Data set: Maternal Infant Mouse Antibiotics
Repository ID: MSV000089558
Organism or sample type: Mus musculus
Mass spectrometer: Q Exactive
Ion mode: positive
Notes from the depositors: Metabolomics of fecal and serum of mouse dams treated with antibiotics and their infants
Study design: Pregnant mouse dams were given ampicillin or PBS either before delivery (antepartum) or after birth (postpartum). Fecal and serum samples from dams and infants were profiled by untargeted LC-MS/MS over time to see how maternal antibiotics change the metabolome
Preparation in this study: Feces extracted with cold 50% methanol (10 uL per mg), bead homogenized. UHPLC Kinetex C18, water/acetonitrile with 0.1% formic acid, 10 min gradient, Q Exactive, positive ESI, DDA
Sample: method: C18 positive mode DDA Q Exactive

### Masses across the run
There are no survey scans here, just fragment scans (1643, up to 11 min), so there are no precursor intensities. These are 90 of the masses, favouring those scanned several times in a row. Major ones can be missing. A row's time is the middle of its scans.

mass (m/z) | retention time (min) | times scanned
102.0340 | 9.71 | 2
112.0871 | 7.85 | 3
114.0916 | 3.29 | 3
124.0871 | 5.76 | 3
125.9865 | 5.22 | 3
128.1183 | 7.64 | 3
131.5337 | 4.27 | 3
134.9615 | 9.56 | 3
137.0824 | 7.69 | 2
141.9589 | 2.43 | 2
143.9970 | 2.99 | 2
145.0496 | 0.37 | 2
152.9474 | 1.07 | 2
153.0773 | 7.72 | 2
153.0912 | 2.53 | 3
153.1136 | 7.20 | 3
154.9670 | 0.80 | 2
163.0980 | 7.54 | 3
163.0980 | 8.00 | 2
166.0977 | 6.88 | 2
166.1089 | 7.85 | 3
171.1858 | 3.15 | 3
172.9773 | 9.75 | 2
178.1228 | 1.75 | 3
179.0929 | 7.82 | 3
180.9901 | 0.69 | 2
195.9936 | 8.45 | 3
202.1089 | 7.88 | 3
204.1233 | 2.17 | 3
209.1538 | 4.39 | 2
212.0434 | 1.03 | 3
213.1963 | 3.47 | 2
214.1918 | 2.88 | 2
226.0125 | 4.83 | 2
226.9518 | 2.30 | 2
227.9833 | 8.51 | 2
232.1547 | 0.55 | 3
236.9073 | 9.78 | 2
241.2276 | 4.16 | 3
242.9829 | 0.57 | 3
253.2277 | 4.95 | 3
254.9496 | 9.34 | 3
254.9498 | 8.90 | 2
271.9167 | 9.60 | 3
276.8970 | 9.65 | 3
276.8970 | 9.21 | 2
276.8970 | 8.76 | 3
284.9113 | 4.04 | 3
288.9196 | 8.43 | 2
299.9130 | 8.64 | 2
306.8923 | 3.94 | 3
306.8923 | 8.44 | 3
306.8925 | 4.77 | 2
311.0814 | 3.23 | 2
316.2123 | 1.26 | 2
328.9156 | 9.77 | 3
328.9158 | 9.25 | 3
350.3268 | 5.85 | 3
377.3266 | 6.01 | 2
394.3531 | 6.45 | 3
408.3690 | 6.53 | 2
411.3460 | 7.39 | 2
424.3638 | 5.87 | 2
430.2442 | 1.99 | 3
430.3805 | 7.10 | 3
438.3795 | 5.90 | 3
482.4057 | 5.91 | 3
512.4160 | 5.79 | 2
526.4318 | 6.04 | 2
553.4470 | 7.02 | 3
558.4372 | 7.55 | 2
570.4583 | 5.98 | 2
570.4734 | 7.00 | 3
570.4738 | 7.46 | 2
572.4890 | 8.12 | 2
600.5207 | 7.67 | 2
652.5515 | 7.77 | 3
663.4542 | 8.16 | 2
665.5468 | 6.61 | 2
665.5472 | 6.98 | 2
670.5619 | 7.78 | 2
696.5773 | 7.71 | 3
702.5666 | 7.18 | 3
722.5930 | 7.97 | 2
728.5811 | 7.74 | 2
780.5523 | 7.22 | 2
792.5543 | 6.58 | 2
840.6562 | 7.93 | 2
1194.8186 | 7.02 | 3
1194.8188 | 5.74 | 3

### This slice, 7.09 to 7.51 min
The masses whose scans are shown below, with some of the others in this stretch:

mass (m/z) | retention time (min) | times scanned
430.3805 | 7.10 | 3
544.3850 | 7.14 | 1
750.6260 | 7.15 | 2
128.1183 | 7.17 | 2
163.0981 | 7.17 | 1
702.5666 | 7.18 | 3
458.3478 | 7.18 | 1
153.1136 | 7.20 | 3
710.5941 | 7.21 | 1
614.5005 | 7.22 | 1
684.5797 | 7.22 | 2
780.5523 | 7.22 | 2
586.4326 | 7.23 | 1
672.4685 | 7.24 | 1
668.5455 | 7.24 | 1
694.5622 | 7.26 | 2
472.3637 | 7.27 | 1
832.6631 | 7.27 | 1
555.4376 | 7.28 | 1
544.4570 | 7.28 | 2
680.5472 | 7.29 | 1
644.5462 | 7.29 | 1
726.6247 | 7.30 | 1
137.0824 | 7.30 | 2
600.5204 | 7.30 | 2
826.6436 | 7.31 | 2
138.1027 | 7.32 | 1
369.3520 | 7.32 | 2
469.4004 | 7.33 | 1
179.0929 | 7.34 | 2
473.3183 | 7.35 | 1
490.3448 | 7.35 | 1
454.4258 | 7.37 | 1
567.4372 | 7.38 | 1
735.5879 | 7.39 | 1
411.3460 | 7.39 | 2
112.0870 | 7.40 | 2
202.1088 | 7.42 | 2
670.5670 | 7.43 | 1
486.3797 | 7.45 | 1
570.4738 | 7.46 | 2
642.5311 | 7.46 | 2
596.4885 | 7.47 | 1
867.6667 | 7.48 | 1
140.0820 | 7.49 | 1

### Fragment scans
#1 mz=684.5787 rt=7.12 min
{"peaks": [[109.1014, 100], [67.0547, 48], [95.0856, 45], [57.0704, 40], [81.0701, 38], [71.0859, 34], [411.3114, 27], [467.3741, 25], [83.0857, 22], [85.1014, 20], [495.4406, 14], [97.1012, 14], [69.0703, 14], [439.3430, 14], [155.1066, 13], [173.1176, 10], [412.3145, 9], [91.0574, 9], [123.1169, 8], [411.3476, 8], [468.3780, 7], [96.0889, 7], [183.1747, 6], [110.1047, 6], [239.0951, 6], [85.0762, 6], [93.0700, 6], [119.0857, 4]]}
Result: Ion formula probably C40H78NO7+.
Peak assignments:
  57.0704 C4H9+
  67.0547 C5H7+
  69.0703 C5H9+
  71.0859 C5H11+
  81.0701 C6H9+
  83.0857 C6H11+
  85.1014 C6H13+
  93.0700 C7H9+
  95.0856 C7H11+
  97.1012 C7H13+
  109.1014 C8H13+
  119.0857 C9H11+
  123.1169 C9H15+
  155.1066 C9H15O2+
  173.1176 C9H17O3+
  183.1747 C12H23O+
  411.3114 C24H43O5+
  411.3476 C25H47O4+
  439.3430 C26H47O5+
  467.3741 C28H51O5+
  495.4406 C31H59O4+

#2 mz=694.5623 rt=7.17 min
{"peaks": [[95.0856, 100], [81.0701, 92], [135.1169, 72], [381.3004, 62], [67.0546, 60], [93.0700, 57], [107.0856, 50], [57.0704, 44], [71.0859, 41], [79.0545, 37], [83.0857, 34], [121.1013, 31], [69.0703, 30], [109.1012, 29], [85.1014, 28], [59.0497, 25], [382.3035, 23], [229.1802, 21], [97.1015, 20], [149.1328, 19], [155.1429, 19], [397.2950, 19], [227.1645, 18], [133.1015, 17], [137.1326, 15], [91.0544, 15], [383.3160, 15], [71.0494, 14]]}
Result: Ion formula probably C41H76NO7+. This ion alone may not settle the call.
Peak assignments:
  57.0704 C4H9+
  59.0497 C3H7O+
  67.0546 C5H7+
  69.0703 C5H9+
  71.0494 C4H7O+
  71.0859 C5H11+
  79.0545 C6H7+
  81.0701 C6H9+
  83.0857 C6H11+
  85.1014 C6H13+
  91.0544 C7H7+
  93.0700 C7H9+
  95.0856 C7H11+
  97.1015 C7H13+
  107.0856 C8H11+
  109.1012 C8H13+
  121.1013 C9H13+
  133.1015 C10H13+
  135.1169 C10H15+
  137.1326 C10H17+
  149.1328 C11H17+
  155.1429 C10H19O+
  227.1645 C13H23O3+
  229.1802 C13H25O3+
  381.3004 C23H41O4+
  383.3160 C23H43O4+
  397.2950 C23H41O5+

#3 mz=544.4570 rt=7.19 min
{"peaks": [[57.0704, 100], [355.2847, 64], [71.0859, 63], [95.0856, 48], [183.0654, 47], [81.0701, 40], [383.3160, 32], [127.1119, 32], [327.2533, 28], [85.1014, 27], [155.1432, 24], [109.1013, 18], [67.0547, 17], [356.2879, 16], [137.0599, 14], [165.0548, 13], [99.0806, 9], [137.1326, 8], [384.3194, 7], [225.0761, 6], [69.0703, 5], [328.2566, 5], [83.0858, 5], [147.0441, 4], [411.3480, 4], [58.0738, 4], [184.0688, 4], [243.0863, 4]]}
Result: Ion C31H62NO6+, likely [M+NH4]+ of C31H58O6; structure open. Likely class: Glycerolipids.
Peak assignments:
  57.0704 C4H9+
  67.0547 C5H7+
  69.0703 C5H9+
  71.0859 C5H11+
  81.0701 C6H9+
  83.0858 C6H11+
  85.1014 C6H13+
  95.0856 C7H11+
  99.0806 C6H11O+
  109.1013 C8H13+
  127.1119 C8H15O+
  137.0599 C8H9O2+
  137.1326 C10H17+
  147.0441 C9H7O2+
  155.1432 C10H19O+
  165.0548 C9H9O3+
  183.0654 C9H11O4+
  327.2533 C19H35O4+
  355.2847 C21H39O4+
  383.3160 C23H43O4+
  411.3480 C25H47O4+

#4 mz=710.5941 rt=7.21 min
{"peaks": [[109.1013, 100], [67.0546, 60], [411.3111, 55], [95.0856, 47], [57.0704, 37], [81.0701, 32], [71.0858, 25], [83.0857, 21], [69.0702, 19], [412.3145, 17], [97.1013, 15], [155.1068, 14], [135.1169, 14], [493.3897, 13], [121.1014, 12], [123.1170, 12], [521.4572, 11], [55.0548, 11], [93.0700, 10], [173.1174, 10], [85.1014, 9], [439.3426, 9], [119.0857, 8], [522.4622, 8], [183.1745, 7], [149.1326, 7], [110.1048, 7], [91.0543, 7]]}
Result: Ion formula probably C42H80NO7+.
Peak assignments:
  55.0548 C4H7+
  57.0704 C4H9+
  67.0546 C5H7+
  69.0702 C5H9+
  71.0858 C5H11+
  81.0701 C6H9+
  83.0857 C6H11+
  85.1014 C6H13+
  91.0543 C7H7+
  93.0700 C7H9+
  95.0856 C7H11+
  97.1013 C7H13+
  109.1013 C8H13+
  119.0857 C9H11+
  121.1014 C9H13+
  123.1170 C9H15+
  135.1169 C10H15+
  149.1326 C11H17+
  155.1068 C9H15O2+
  173.1174 C9H17O3+
  183.1745 C12H23O+
  411.3111 C24H43O5+
  439.3426 C26H47O5+
  493.3897 C30H53O5+
  521.4572 C33H61O4+

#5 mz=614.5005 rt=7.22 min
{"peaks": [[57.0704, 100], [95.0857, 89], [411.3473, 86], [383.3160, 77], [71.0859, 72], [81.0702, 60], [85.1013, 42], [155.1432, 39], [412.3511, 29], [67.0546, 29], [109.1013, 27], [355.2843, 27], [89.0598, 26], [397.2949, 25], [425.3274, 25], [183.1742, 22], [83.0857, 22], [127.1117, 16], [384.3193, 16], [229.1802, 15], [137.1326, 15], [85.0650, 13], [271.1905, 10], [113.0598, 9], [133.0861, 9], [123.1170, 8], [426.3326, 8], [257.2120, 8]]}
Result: Ion formula probably C35H68NO7+.
Peak assignments:
  57.0704 C4H9+
  67.0546 C5H7+
  71.0859 C5H11+
  81.0702 C6H9+
  83.0857 C6H11+
  85.0650 C5H9O+
  85.1013 C6H13+
  95.0857 C7H11+
  109.1013 C8H13+
  113.0598 C6H9O2+
  123.1170 C9H15+
  127.1117 C8H15O+
  137.1326 C10H17+
  155.1432 C10H19O+
  183.1742 C12H23O+
  229.1802 C13H25O3+
  257.2120 C15H29O3+
  271.1905 C15H27O4+
  355.2843 C21H39O4+
  383.3160 C23H43O4+
  397.2949 C23H41O5+
  411.3473 C25H47O4+
  425.3274 C25H45O5+

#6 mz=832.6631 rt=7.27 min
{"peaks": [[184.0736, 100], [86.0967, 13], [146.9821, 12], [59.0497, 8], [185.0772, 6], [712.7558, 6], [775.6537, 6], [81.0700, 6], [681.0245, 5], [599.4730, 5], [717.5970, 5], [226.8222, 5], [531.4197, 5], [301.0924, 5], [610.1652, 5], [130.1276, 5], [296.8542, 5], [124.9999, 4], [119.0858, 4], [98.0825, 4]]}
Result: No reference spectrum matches. No confident formula. Small ions: 86.0967 C5H12N+, 81.0700 C6H9+, 59.0497 C3H7O+.

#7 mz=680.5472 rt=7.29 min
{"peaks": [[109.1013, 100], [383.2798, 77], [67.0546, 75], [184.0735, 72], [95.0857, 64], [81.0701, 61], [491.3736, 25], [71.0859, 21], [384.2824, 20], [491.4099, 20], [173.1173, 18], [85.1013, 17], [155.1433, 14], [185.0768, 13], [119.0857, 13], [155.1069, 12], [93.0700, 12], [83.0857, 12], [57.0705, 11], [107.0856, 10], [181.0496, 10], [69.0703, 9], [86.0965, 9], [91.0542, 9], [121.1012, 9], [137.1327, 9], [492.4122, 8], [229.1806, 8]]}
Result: Formula only (level 4): C40H73NO7, [M+H]+.
Peak assignments:
  57.0705 C4H9+
  67.0546 C5H7+
  69.0703 C5H9+
  71.0859 C5H11+
  81.0701 C6H9+
  83.0857 C6H11+
  85.1013 C6H13+
  86.0965 C5H12N+
  91.0542 C7H7+
  93.0700 C7H9+
  95.0857 C7H11+
  107.0856 C8H11+
  109.1013 C8H13+
  119.0857 C9H11+
  121.1012 C9H13+
  137.1327 C10H17+
  155.1069 C9H15O2+
  155.1433 C10H19O+
  173.1173 C9H17O3+
  181.0496 C9H9O4+
  229.1806 C13H25O3+
  383.2798 C22H39O5+
  491.3736 C30H51O5+
  491.4099 C31H55O4+

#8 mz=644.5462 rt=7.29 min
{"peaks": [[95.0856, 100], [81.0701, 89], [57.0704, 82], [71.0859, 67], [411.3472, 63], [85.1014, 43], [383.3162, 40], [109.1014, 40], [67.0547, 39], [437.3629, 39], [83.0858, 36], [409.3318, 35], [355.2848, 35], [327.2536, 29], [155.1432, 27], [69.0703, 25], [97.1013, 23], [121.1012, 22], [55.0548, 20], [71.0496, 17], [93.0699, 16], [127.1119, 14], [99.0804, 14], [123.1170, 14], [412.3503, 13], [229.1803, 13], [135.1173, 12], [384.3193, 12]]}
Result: Ion formula C37H74NO7+; adduct and structure open.
Peak assignments:
  55.0548 C4H7+
  57.0704 C4H9+
  67.0547 C5H7+
  69.0703 C5H9+
  71.0496 C4H7O+
  71.0859 C5H11+
  81.0701 C6H9+
  83.0858 C6H11+
  85.1014 C6H13+
  93.0699 C7H9+
  95.0856 C7H11+
  97.1013 C7H13+
  99.0804 C6H11O+
  109.1014 C8H13+
  121.1012 C9H13+
  123.1170 C9H15+
  127.1119 C8H15O+
  135.1173 C10H15+
  155.1432 C10H19O+
  229.1803 C13H25O3+
  327.2536 C19H35O4+
  355.2848 C21H39O4+
  383.3162 C23H43O4+
  411.3472 C25H47O4+

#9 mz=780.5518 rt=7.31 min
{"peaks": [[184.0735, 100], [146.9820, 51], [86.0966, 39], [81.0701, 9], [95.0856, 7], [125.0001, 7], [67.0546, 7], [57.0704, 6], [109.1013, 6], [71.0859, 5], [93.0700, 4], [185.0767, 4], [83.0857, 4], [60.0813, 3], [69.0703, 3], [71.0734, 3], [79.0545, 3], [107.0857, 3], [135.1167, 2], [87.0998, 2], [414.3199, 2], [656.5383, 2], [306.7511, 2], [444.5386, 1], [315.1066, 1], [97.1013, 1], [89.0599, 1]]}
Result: Tentatively the lipid PC 36:5 (C44H78NO8P, [M+H]+).
Peak assignments:
  57.0704 C4H9+
  67.0546 C5H7+
  71.0859 C5H11+
  81.0701 C6H9+
  86.0966 C5H12N+
  93.0700 C7H9+
  95.0856 C7H11+
  109.1013 C8H13+
  125.0001 C2H6O4P+
  184.0735 C5H15NO4P+

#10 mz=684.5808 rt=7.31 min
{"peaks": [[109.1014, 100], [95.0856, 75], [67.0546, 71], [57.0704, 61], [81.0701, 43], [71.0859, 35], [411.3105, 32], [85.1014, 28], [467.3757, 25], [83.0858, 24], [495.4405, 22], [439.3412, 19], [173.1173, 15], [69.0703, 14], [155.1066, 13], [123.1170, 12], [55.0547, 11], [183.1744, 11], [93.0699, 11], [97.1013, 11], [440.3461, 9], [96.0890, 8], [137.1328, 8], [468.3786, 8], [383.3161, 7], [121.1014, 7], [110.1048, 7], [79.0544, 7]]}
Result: Ion formula probably C40H78NO7+.
Peak assignments:
  55.0547 C4H7+
  57.0704 C4H9+
  67.0546 C5H7+
  69.0703 C5H9+
  71.0859 C5H11+
  79.0544 C6H7+
  81.0701 C6H9+
  83.0858 C6H11+
  85.1014 C6H13+
  93.0699 C7H9+
  95.0856 C7H11+
  97.1013 C7H13+
  109.1014 C8H13+
  121.1014 C9H13+
  123.1170 C9H15+
  137.1328 C10H17+
  155.1066 C9H15O2+
  173.1173 C9H17O3+
  183.1744 C12H23O+
  383.3161 C23H43O4+
  411.3105 C24H43O5+
  439.3412 C26H47O5+
  495.4405 C31H59O4+

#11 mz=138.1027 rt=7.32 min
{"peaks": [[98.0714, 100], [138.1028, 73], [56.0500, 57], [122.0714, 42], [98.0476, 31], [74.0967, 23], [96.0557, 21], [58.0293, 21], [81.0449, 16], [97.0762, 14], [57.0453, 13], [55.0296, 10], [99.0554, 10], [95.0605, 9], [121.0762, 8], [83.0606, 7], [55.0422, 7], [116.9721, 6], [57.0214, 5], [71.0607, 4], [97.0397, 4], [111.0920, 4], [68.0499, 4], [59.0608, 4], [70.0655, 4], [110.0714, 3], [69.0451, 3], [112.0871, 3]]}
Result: Ion C7H12N3+, likely [M+H]+ of C7H11N3; structure open.
Peak assignments:
  55.0296 C2H3N2+ (C5H9N lost)
  56.0500 C3H6N+ (C4H6N2 lost)
  57.0453 C2H5N2+ (C5H7N lost)
  71.0607 C3H7N2+ (C4H5N lost)
  81.0449 C4H5N2+ (C3H7N lost)
  83.0606 C4H7N2+ (C3H5N lost)
  95.0605 C5H7N2+ (C2H5N lost)
  96.0557 C4H6N3+ (C3H6 lost)
  97.0762 C5H9N2+ (C2H3N lost)
  98.0714 C4H8N3+ (C3H4 lost)
  121.0762 C7H9N2+ (NH3 lost)
  122.0714 C6H8N3+ (CH4 lost)
  138.1028 C7H12N3+ (precursor)

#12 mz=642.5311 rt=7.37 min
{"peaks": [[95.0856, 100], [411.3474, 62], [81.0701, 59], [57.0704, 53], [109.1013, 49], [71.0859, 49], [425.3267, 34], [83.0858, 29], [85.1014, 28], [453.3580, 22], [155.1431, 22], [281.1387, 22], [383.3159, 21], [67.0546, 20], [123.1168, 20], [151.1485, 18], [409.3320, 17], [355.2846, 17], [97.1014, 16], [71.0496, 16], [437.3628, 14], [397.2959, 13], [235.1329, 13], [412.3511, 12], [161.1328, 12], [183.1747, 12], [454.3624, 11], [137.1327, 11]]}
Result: Ion formula probably C37H72NO7+.
Peak assignments:
  57.0704 C4H9+
  67.0546 C5H7+
  71.0496 C4H7O+
  71.0859 C5H11+
  81.0701 C6H9+
  83.0858 C6H11+
  85.1014 C6H13+
  95.0856 C7H11+
  97.1014 C7H13+
  109.1013 C8H13+
  123.1168 C9H15+
  137.1327 C10H17+
  151.1485 C11H19+
  155.1431 C10H19O+
  161.1328 C12H17+
  183.1747 C12H23O+
  235.1329 C14H19O3+
  281.1387 C15H21O5+
  355.2846 C21H39O4+
  383.3159 C23H43O4+
  397.2959 C23H41O5+
  409.3320 C25H45O4+
  411.3474 C25H47O4+
  425.3267 C25H45O5+
  437.3628 C27H49O4+
  453.3580 C27H49O5+

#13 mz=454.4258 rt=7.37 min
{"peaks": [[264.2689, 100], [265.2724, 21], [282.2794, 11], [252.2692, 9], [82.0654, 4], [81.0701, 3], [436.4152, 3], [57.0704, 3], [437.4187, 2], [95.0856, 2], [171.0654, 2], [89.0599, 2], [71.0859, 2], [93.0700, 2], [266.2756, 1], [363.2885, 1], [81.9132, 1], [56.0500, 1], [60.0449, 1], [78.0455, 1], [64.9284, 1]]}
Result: Lipid: Cer 28:1;O2 (C28H55NO3, [M+H]+).
Peak assignments:
  82.0654 C5H8N+
  252.2692 C17H34N+
  264.2689 C18H34N+
  282.2794 C18H36NO+

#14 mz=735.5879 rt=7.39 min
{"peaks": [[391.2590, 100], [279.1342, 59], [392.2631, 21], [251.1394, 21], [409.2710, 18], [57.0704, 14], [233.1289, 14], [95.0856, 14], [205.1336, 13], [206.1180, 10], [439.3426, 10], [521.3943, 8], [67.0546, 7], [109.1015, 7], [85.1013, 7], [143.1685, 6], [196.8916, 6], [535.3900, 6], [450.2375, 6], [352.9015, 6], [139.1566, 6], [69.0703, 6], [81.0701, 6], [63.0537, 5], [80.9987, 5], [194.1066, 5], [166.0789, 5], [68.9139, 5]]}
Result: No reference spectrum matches. Tentative formulas, best first: C43H79N2O7+ 0.21. Small ions: 109.1015 C8H13+, 95.0856 C7H11+, 85.1013 C6H13+, 81.0701 C6H9+, 69.0703 C5H9+, 67.0546 C5H7+, 57.0704 C4H9+.

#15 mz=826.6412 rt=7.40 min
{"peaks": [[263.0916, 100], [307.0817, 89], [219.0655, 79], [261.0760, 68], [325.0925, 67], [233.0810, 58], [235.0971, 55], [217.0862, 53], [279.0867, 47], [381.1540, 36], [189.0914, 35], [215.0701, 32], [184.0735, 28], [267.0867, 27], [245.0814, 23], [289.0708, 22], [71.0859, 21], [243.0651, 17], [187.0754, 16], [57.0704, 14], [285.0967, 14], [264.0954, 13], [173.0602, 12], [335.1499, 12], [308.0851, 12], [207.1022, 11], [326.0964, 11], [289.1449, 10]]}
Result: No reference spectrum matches. No confident formula. Small ions: 71.0859 C5H11+, 57.0704 C4H9+.

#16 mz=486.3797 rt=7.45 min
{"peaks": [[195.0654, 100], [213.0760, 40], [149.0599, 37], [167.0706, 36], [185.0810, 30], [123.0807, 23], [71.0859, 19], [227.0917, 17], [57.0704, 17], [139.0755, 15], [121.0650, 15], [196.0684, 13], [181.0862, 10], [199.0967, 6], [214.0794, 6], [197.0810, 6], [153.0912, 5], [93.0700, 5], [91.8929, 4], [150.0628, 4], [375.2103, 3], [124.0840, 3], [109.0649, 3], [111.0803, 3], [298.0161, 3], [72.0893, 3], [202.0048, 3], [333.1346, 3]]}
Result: Ion C27H52NO6+, likely [M+NH4]+ of C27H48O6; structure open.
Peak assignments:
  57.0704 C4H9+
  71.0859 C5H11+
  93.0700 C7H9+
  121.0650 C8H9O+
  123.0807 C8H11O+
  139.0755 C8H11O2+
  149.0599 C9H9O2+
  153.0912 C9H13O2+
  167.0706 C9H11O3+
  181.0862 C10H13O3+
  185.0810 C9H13O4+
  195.0654 C10H11O4+
  197.0810 C10H13O4+
  199.0967 C10H15O4+
  213.0760 C10H13O5+
  227.0917 C11H15O5+

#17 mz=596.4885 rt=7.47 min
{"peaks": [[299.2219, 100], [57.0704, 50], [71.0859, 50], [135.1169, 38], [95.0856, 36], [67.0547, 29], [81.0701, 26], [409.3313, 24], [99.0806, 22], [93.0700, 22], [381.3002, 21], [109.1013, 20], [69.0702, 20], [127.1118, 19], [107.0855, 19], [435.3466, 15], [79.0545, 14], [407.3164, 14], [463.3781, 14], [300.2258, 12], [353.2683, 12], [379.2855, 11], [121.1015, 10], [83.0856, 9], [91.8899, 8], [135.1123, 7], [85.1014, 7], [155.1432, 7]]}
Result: triacylglycerol; TG 32:2; C35H62O6; [M+NH4]+.
Peak assignments:
  57.0704 C4H9+
  67.0547 C5H7+
  69.0702 C5H9+
  71.0859 C5H11+
  79.0545 C6H7+
  81.0701 C6H9+
  83.0856 C6H11+
  85.1014 C6H13+
  93.0700 C7H9+
  95.0856 C7H11+
  99.0806 C6H11O+
  107.0855 C8H11+
  109.1013 C8H13+
  121.1015 C9H13+
  127.1118 C8H15O+
  135.1169 C10H15+
  155.1432 C10H19O+
  299.2219 C17H31O4+
  353.2683 C21H37O4+
  379.2855 C23H39O4+
  381.3002 C23H41O4+
  407.3164 C25H43O4+
  409.3313 C25H45O4+
  435.3466 C27H47O4+
  463.3781 C29H51O4+

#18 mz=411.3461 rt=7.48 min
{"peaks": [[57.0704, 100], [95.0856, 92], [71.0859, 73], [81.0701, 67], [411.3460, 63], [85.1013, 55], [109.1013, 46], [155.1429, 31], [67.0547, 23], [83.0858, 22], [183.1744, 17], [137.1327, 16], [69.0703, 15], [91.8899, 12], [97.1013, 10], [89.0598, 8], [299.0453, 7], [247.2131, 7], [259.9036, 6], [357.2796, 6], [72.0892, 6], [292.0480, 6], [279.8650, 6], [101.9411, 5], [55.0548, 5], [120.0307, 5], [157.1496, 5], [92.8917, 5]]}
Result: Ion formula probably C25H47O4+.
Peak assignments:
  55.0548 C4H7+
  57.0704 C4H9+
  67.0547 C5H7+
  69.0703 C5H9+
  71.0859 C5H11+
  81.0701 C6H9+
  83.0858 C6H11+
  85.1013 C6H13+
  95.0856 C7H11+
  97.1013 C7H13+
  109.1013 C8H13+
  137.1327 C10H17+
  155.1429 C10H19O+
  183.1744 C12H23O+
  411.3460 C25H47O4+ (precursor)

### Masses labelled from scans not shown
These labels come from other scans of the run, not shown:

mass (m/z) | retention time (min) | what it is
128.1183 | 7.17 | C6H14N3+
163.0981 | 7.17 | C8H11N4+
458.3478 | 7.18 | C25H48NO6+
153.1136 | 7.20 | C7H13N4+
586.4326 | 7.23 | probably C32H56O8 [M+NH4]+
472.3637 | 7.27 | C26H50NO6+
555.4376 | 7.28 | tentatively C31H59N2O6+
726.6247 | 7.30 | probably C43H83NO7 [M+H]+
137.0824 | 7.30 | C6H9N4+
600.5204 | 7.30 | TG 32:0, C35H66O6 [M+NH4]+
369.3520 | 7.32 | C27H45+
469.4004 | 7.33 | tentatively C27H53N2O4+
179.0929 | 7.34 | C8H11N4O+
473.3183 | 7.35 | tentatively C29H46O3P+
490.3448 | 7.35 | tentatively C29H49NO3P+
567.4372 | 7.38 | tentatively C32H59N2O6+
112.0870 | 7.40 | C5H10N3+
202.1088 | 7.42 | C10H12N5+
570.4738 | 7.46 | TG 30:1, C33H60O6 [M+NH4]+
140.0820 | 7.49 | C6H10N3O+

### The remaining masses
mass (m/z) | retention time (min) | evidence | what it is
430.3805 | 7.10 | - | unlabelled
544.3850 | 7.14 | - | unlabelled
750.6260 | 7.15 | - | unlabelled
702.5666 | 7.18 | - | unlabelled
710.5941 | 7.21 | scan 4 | tentatively C42H80NO7+
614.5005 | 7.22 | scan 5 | tentatively C35H68NO7+
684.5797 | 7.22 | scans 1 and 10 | tentatively C40H78NO7+
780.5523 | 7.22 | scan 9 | tentatively PC 36:5, C44H78NO8P [M+H]+
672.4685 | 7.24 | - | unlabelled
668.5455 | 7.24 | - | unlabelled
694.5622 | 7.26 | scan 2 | tentatively C41H76NO7+
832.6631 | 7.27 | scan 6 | unlabelled
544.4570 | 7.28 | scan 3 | probably C31H58O6 [M+NH4]+
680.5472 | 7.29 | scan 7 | probably C40H73NO7 [M+H]+
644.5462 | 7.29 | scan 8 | C37H74NO7+
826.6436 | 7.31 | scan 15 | unlabelled
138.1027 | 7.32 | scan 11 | probably C7H11N3 [M+H]+
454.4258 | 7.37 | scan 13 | Cer 28:1;O2, C28H55NO3 [M+H]+
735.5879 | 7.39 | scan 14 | unlabelled
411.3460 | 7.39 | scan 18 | tentatively C25H47O4+
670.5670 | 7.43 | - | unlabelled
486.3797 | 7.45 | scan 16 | probably C27H48O6 [M+NH4]+
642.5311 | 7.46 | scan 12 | tentatively C37H72NO7+
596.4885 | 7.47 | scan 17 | TG 32:2, C35H62O6 [M+NH4]+
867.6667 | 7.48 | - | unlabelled